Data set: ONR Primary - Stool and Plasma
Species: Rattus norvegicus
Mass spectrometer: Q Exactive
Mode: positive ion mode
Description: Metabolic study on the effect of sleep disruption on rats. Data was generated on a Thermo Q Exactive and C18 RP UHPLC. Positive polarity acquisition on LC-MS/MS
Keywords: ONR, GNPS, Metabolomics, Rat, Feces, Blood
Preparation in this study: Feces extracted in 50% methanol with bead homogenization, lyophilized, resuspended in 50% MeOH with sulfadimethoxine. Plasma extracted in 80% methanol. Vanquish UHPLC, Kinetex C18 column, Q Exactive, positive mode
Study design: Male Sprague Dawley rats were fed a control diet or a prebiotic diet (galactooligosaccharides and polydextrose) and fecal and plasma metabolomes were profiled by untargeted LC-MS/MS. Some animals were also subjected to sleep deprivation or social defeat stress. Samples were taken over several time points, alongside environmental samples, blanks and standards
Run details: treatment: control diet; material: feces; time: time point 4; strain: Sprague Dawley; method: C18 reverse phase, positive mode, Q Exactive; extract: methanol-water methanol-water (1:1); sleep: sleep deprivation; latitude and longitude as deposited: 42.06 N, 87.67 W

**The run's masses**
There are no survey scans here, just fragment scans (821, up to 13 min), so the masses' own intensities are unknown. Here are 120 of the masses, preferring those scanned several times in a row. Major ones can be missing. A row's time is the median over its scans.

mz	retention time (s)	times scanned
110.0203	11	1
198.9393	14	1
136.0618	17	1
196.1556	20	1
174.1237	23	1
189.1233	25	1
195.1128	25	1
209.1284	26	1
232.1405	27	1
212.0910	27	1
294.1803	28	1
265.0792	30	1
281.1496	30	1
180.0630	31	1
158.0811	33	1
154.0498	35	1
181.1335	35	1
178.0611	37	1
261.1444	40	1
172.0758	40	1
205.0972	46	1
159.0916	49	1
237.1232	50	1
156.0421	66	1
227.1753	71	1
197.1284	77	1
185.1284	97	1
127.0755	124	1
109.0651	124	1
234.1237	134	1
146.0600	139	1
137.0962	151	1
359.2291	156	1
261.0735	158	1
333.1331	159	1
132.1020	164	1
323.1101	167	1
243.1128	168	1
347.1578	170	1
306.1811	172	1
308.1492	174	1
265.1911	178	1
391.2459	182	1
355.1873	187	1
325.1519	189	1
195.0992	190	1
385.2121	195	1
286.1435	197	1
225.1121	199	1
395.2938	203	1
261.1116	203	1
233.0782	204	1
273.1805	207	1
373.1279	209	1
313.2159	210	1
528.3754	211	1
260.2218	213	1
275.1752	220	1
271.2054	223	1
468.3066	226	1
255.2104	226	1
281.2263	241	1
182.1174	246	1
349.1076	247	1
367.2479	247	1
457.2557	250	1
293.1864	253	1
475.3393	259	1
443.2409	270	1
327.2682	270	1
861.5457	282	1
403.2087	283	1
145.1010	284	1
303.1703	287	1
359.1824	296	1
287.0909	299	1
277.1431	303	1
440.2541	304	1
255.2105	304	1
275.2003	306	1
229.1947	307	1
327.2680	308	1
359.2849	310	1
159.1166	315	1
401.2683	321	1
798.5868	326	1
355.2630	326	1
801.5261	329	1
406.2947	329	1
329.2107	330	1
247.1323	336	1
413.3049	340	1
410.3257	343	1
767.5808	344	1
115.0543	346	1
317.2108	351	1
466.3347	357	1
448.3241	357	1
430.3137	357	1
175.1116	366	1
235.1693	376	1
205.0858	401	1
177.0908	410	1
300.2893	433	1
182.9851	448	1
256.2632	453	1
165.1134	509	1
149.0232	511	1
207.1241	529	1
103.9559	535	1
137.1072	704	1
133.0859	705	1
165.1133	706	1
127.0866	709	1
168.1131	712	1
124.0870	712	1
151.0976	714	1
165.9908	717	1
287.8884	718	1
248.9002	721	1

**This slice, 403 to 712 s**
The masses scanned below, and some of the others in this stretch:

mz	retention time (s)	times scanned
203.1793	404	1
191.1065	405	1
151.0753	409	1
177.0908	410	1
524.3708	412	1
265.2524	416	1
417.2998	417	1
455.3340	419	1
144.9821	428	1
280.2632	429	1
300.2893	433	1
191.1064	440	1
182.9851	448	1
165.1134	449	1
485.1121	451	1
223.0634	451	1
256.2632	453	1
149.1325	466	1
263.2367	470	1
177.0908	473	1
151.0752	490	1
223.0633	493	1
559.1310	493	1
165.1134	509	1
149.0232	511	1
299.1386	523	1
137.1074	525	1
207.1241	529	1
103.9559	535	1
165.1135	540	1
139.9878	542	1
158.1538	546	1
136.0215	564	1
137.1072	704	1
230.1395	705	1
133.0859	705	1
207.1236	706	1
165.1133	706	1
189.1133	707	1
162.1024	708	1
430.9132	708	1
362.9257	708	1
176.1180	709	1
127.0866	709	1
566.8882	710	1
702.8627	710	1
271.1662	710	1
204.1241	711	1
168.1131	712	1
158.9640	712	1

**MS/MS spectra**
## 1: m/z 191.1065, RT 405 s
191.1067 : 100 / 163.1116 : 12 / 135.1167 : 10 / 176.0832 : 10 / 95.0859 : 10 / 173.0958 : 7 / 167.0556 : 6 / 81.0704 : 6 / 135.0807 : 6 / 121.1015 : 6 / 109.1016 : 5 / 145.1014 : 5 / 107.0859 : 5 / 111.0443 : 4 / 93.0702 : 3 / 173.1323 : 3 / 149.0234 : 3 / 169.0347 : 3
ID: The ion is C12H15O2+. Confidence 1.00.
Peak assignments: 81.0704 C6H9+ | 93.0702 C7H9+ | 95.0859 C7H11+ | 107.0859 C8H11+ | 109.1016 C8H13+ | 111.0443 C6H7O2+ | 121.1015 C9H13+ | 135.0807 C9H11O+ | 135.1167 C10H15+ | 145.1014 C11H13+ | 163.1116 C11H15O+ | 173.0958 C12H13O+ | 176.0832 C11H12O2+• | 191.1067 precursor

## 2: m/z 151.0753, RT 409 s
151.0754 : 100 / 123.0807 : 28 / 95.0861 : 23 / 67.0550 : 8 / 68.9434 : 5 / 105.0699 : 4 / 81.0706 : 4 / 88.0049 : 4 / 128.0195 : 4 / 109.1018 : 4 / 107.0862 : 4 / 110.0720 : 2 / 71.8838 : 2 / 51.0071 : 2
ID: The ion is C9H11O2+. Confidence 1.00.
Peak assignments: 67.0550 C5H7+ | 81.0706 C6H9+ | 95.0861 C7H11+ | 105.0699 C8H9+ | 107.0862 C8H11+ | 123.0807 C8H11O+ | 151.0754 precursor
Chance of each structure for C9H10O2 [M+H]+: 2-Ethyl-4-(2-furanyl)-2-propenal, CCC(C=O)=Cc1ccco1, p=12% | 2-methyl-3-(3-methylfuran-2-yl)prop-2-enal, CC(C=O)=Cc1occc1C, p=6% | something else, p=82%

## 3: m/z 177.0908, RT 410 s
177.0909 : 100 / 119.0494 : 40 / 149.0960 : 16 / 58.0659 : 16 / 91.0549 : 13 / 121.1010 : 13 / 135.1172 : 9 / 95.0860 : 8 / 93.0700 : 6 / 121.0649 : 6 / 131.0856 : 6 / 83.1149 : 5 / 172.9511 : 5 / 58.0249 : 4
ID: The ion is C11H13O2+. Confidence 1.00.
Peak assignments: 91.0549 C7H7+ | 93.0700 C7H9+ | 95.0860 C7H11+ | 119.0494 C8H7O+ | 121.0649 C8H9O+ | 121.1010 C9H13+ | 131.0856 C10H11+ | 149.0960 C10H13O+ | 177.0909 precursor

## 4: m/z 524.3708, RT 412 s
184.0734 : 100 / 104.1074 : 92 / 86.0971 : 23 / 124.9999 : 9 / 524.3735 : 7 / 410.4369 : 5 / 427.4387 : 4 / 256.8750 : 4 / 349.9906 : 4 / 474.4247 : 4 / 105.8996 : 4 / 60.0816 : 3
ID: lysophosphatidylcholine; LPC 18:0; C26H54NO7P; [M+H]+.
Peak assignments: 86.0971 C5H12N+ | 104.1074 C5H14NO+ | 124.9999 C2H6O4P+ | 184.0734 C5H15NO4P+ | 524.3735 precursor

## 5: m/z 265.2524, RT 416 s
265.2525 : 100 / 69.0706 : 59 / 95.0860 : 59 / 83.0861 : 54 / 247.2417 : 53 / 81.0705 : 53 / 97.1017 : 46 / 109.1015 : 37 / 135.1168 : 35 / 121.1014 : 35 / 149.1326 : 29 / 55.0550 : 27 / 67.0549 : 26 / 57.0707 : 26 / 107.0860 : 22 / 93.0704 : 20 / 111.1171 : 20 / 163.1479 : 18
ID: Likely formula C18H34O2 ([M+H-H2O]+, ion C18H33O+). Confidence 0.93.
Peak assignments: 55.0550 C4H7+ | 57.0707 C4H9+ | 67.0549 C5H7+ | 69.0706 C5H9+ | 81.0705 C6H9+ | 83.0861 C6H11+ | 93.0704 C7H9+ | 95.0860 C7H11+ | 97.1017 C7H13+ | 107.0860 C8H11+ | 109.1015 C8H13+ | 111.1171 C8H15+ | 121.1014 C9H13+ | 135.1168 C10H15+ | 149.1326 C11H17+ | 163.1479 C12H19+ | 247.2417 C18H31+ | 265.2525 precursor

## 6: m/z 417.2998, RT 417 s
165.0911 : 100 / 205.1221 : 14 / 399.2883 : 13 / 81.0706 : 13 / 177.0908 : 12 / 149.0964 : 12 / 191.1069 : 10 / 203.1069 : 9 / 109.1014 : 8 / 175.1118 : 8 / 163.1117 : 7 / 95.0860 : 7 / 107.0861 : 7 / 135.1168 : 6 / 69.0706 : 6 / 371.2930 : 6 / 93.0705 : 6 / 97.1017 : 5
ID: The ion is C26H41O4+. Confidence 1.00. Class: Prenol lipids.
Peak assignments: 69.0706 C5H9+ | 81.0706 C6H9+ | 93.0705 C7H9+ | 95.0860 C7H11+ | 97.1017 C7H13+ | 107.0861 C8H11+ | 109.1014 C8H13+ | 135.1168 C10H15+ | 149.0964 C10H13O+ | 163.1117 C11H15O+ | 165.0911 C10H13O2+ | 175.1118 C12H15O+ | 177.0908 C11H13O2+ | 191.1069 C12H15O2+ | 203.1069 C13H15O2+ | 205.1221 C13H17O2+

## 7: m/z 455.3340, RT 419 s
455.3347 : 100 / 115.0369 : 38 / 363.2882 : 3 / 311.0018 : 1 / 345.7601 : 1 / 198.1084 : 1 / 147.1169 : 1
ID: Likely formula C24H48O6 ([M+Na]+, ion C24H48NaO6+). Confidence 1.00.
Peak assignments: 115.0369 C3H8NaO3+ | 363.2882 C21H40NaO3+ | 455.3347 precursor

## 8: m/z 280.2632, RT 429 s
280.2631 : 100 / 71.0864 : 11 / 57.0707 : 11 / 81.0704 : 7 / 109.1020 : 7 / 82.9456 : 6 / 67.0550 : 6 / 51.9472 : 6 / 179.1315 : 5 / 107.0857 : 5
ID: The ion is C18H34NO+. Confidence 0.99.
Peak assignments: 57.0707 C4H9+ | 67.0550 C5H7+ | 71.0864 C5H11+ | 81.0704 C6H9+ | 107.0857 C8H11+ | 109.1020 C8H13+ | 280.2631 precursor

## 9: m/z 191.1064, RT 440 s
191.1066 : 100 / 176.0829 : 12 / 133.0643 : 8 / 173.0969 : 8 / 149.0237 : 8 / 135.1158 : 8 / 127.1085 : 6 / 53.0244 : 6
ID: The ion is C12H15O2+. Confidence 0.97.
Peak assignments: 133.0643 C9H9O+ | 173.0969 C12H13O+ | 176.0829 C11H12O2+• | 191.1066 precursor
Chance of each structure for C12H14O2 [M+H]+: 7-methoxy-2,6-dimethyl-2,3-dihydroinden-1-one, COc1c(C)ccc2c1C(=O)C(C)C2, p=14% | 4-ethenyl-7a-methyl-2,3,6,7-tetrahydroindene-1,5-dione, C=CC1=C2CCC(=O)C2(C)CCC1=O, p=10% | 2,5,6-trimethyl-2,3-dihydro-1H-indene-4,7-dione, CC1=C(C)C(=O)C2=C(CC(C)C2)C1=O, p=9% | something else, p=67%

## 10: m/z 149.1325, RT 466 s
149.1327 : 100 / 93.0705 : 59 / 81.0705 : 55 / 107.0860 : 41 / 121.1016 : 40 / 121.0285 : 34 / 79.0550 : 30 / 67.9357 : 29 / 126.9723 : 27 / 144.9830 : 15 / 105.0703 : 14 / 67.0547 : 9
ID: The ion is C11H17+. Confidence 1.00.
Peak assignments: 67.0547 C5H7+ | 79.0550 C6H7+ | 81.0705 C6H9+ | 93.0705 C7H9+ | 105.0703 C8H9+ | 107.0860 C8H11+ | 121.1016 C9H13+ | 149.1327 precursor

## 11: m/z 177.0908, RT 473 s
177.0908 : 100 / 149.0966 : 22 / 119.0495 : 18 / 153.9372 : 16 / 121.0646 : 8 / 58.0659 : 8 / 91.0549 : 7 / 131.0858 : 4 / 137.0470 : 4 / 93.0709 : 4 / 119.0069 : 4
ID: The ion is C11H13O2+. Confidence 1.00.
Peak assignments: 91.0549 C7H7+ | 93.0709 C7H9+ | 119.0495 C8H7O+ | 121.0646 C8H9O+ | 131.0858 C10H11+ | 149.0966 C10H13O+ | 177.0908 precursor

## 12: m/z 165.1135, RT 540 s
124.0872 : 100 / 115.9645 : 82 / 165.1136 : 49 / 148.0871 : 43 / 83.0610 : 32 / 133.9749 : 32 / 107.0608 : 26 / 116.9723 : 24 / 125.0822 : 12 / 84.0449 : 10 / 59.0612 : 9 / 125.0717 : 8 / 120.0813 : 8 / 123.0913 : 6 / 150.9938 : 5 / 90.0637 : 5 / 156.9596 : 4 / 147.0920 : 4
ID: The ion is C8H13N4+. Confidence 1.00.
Peak assignments: 59.0612 C2H7N2+ | 83.0610 C4H7N2+ | 107.0608 C6H7N2+ | 123.0913 C7H11N2+ | 124.0872 C6H10N3+ | 125.0822 C5H9N4+ | 148.0871 C8H10N3+ | 165.1136 precursor

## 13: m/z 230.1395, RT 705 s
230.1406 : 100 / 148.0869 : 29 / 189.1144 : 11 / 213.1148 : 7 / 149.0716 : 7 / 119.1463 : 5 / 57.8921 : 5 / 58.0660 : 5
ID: The ion is C12H16N5+. Confidence 1.00.
Peak assignments: 58.0660 C3H8N+ | 148.0869 C8H10N3+ | 189.1144 C10H13N4+ | 230.1406 precursor

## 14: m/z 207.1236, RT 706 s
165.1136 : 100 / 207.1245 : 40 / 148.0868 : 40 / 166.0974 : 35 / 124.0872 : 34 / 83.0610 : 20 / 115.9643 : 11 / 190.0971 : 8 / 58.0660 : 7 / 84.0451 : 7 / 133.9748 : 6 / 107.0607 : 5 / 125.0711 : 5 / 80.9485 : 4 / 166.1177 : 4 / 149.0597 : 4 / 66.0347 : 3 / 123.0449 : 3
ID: The ion is C10H15N4O+. Confidence 1.00.
Peak assignments: 58.0660 C3H8N+ | 83.0610 C4H7N2+ | 84.0451 C4H6NO+ | 107.0607 C6H7N2+ | 124.0872 C6H10N3+ | 125.0711 C6H9N2O+ | 148.0868 C8H10N3+ | 165.1136 C8H13N4+ | 166.0974 C8H12N3O+ | 190.0971 C10H12N3O+ | 207.1245 precursor

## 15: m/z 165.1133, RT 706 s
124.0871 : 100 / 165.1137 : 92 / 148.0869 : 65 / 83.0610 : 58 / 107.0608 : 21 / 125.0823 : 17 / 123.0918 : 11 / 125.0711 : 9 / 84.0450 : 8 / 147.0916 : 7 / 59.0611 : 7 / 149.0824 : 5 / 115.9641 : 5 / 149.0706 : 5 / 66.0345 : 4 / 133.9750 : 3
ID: The ion is C8H13N4+. Confidence 1.00.
Peak assignments: 59.0611 C2H7N2+ | 66.0345 C4H4N+ | 83.0610 C4H7N2+ | 107.0608 C6H7N2+ | 123.0918 C7H11N2+ | 124.0871 C6H10N3+ | 125.0823 C5H9N4+ | 148.0869 C8H10N3+ | 149.0824 C7H9N4+ | 165.1137 precursor

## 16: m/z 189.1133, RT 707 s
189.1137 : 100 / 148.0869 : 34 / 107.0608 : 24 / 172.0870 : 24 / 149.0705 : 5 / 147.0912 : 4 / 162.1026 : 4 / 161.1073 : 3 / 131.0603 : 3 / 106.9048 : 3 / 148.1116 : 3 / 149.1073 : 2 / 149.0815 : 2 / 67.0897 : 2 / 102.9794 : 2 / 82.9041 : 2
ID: The ion is C10H13N4+. Possibly formed in the source. Confidence 1.00.
Peak assignments: 107.0608 C6H7N2+ | 131.0603 C8H7N2+ | 147.0912 C9H11N2+ | 148.0869 C8H10N3+ | 149.0815 C7H9N4+ | 149.1073 C9H13N2+ | 162.1026 C9H12N3+ | 172.0870 C10H10N3+ | 189.1137 precursor

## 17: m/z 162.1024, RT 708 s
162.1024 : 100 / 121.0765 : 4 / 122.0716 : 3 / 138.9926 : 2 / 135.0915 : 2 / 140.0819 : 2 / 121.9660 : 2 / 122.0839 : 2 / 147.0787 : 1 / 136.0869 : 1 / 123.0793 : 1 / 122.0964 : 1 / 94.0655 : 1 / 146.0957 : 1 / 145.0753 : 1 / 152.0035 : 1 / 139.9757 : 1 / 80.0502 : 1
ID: The ion is C9H12N3+. Confidence 1.00.
Peak assignments: 80.0502 C5H6N+ | 94.0655 C6H8N+ | 121.0765 C7H9N2+ | 122.0716 C6H8N3+ | 122.0839 C7H10N2+• | 122.0964 C8H12N+ | 123.0793 C6H9N3+• | 135.0915 C8H11N2+ | 136.0869 C7H10N3+ | 145.0753 C9H9N2+ | 147.0787 C8H9N3+• | 162.1024 precursor

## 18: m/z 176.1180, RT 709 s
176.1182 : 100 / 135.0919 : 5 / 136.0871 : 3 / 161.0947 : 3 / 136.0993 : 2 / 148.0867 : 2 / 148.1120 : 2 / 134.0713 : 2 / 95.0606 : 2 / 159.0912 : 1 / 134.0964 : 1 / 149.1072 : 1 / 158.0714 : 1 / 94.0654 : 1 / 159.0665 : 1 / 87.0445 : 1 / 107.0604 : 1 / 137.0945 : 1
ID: The ion is C10H14N3+. Confidence 0.99.
Peak assignments: 94.0654 C6H8N+ | 95.0606 C5H7N2+ | 107.0604 C6H7N2+ | 134.0713 C7H8N3+ | 134.0964 C9H12N+ | 135.0919 C8H11N2+ | 136.0871 C7H10N3+ | 136.0993 C8H12N2+• | 137.0945 C7H11N3+• | 148.0867 C8H10N3+ | 149.1072 C9H13N2+ | 159.0912 C10H11N2+ | 161.0947 C9H11N3+• | 176.1182 precursor

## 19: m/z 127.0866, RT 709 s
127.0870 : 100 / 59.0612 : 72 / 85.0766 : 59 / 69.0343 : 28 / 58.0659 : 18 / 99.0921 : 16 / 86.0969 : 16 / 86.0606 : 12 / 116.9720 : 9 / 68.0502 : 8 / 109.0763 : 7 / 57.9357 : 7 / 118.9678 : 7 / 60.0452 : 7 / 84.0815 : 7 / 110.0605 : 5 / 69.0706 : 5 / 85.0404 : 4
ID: Likely formula C6H10N2O ([M+H]+, ion C6H11N2O+). Confidence 0.91.
Peak assignments: 58.0659 C3H8N+ | 59.0612 C2H7N2+ | 60.0452 C2H6NO+ | 68.0502 C4H6N+ | 69.0343 C4H5O+ | 69.0706 C5H9+ | 84.0815 C5H10N+ | 85.0404 C3H5N2O+ | 85.0766 C4H9N2+ | 86.0606 C4H8NO+ | 99.0921 C5H11N2+ | 109.0763 C6H9N2+ | 110.0605 C6H8NO+ | 127.0870 precursor
Chance of each structure for C6H10N2O [M+H]+: 2,4-dimethyl-4,5-dihydro-1H-pyrimidin-6-one, CC1=NC(C)CC(=O)N1, p=45% | 2-methyl-1,4,5,6-tetrahydro-1,3-diazepin-7-one, CC1=NCCCC(=O)N1, p=6% | something else, p=49%

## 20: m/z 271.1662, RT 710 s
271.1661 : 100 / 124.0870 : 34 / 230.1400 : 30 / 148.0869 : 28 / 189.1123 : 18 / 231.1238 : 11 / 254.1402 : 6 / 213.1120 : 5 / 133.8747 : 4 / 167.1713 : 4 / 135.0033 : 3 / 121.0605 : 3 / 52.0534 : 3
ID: The ion is C14H19N6+. This ion alone may not settle the call. Confidence 0.98.
Peak assignments: 124.0870 C6H10N3+ | 148.0869 C8H10N3+ | 230.1400 C12H16N5+ | 254.1402 C14H16N5+ | 271.1661 precursor

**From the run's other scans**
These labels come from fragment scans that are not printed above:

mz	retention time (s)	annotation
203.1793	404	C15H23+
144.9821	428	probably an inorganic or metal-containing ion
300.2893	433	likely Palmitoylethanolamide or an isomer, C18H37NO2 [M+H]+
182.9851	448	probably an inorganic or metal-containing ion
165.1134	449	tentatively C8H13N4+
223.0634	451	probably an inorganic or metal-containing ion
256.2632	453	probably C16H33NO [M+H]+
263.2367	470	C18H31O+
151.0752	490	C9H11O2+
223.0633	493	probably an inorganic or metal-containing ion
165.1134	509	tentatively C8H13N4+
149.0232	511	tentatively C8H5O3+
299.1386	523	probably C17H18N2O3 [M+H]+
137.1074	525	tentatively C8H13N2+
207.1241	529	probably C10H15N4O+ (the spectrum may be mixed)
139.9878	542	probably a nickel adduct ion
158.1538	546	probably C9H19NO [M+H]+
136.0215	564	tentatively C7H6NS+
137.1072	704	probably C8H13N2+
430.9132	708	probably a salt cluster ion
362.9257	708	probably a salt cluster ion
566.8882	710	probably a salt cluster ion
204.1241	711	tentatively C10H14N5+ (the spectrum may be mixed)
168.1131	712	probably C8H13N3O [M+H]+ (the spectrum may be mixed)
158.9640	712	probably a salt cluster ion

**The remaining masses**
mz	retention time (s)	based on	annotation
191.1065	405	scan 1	C12H15O2+
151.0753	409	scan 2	C9H11O2+
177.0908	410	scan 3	C11H13O2+
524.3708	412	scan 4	LPC 18:0, C26H54NO7P [M+H]+
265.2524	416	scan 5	probably C18H34O2 [M+H-H2O]+
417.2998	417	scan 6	C26H41O4+
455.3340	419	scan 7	probably C24H48O6 [M+Na]+
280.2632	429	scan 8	C18H34NO+
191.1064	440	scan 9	C12H15O2+
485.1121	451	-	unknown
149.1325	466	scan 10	C11H17+
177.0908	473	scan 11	C11H13O2+
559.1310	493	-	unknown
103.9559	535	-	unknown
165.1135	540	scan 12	C8H13N4+
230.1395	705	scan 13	C12H16N5+
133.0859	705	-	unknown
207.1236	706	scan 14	C10H15N4O+
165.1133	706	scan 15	C8H13N4+
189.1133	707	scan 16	C10H13N4+
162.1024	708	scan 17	C9H12N3+
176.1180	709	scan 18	C10H14N3+
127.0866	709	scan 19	probably C6H10N2O [M+H]+
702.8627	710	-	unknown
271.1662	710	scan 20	probably C14H19N6+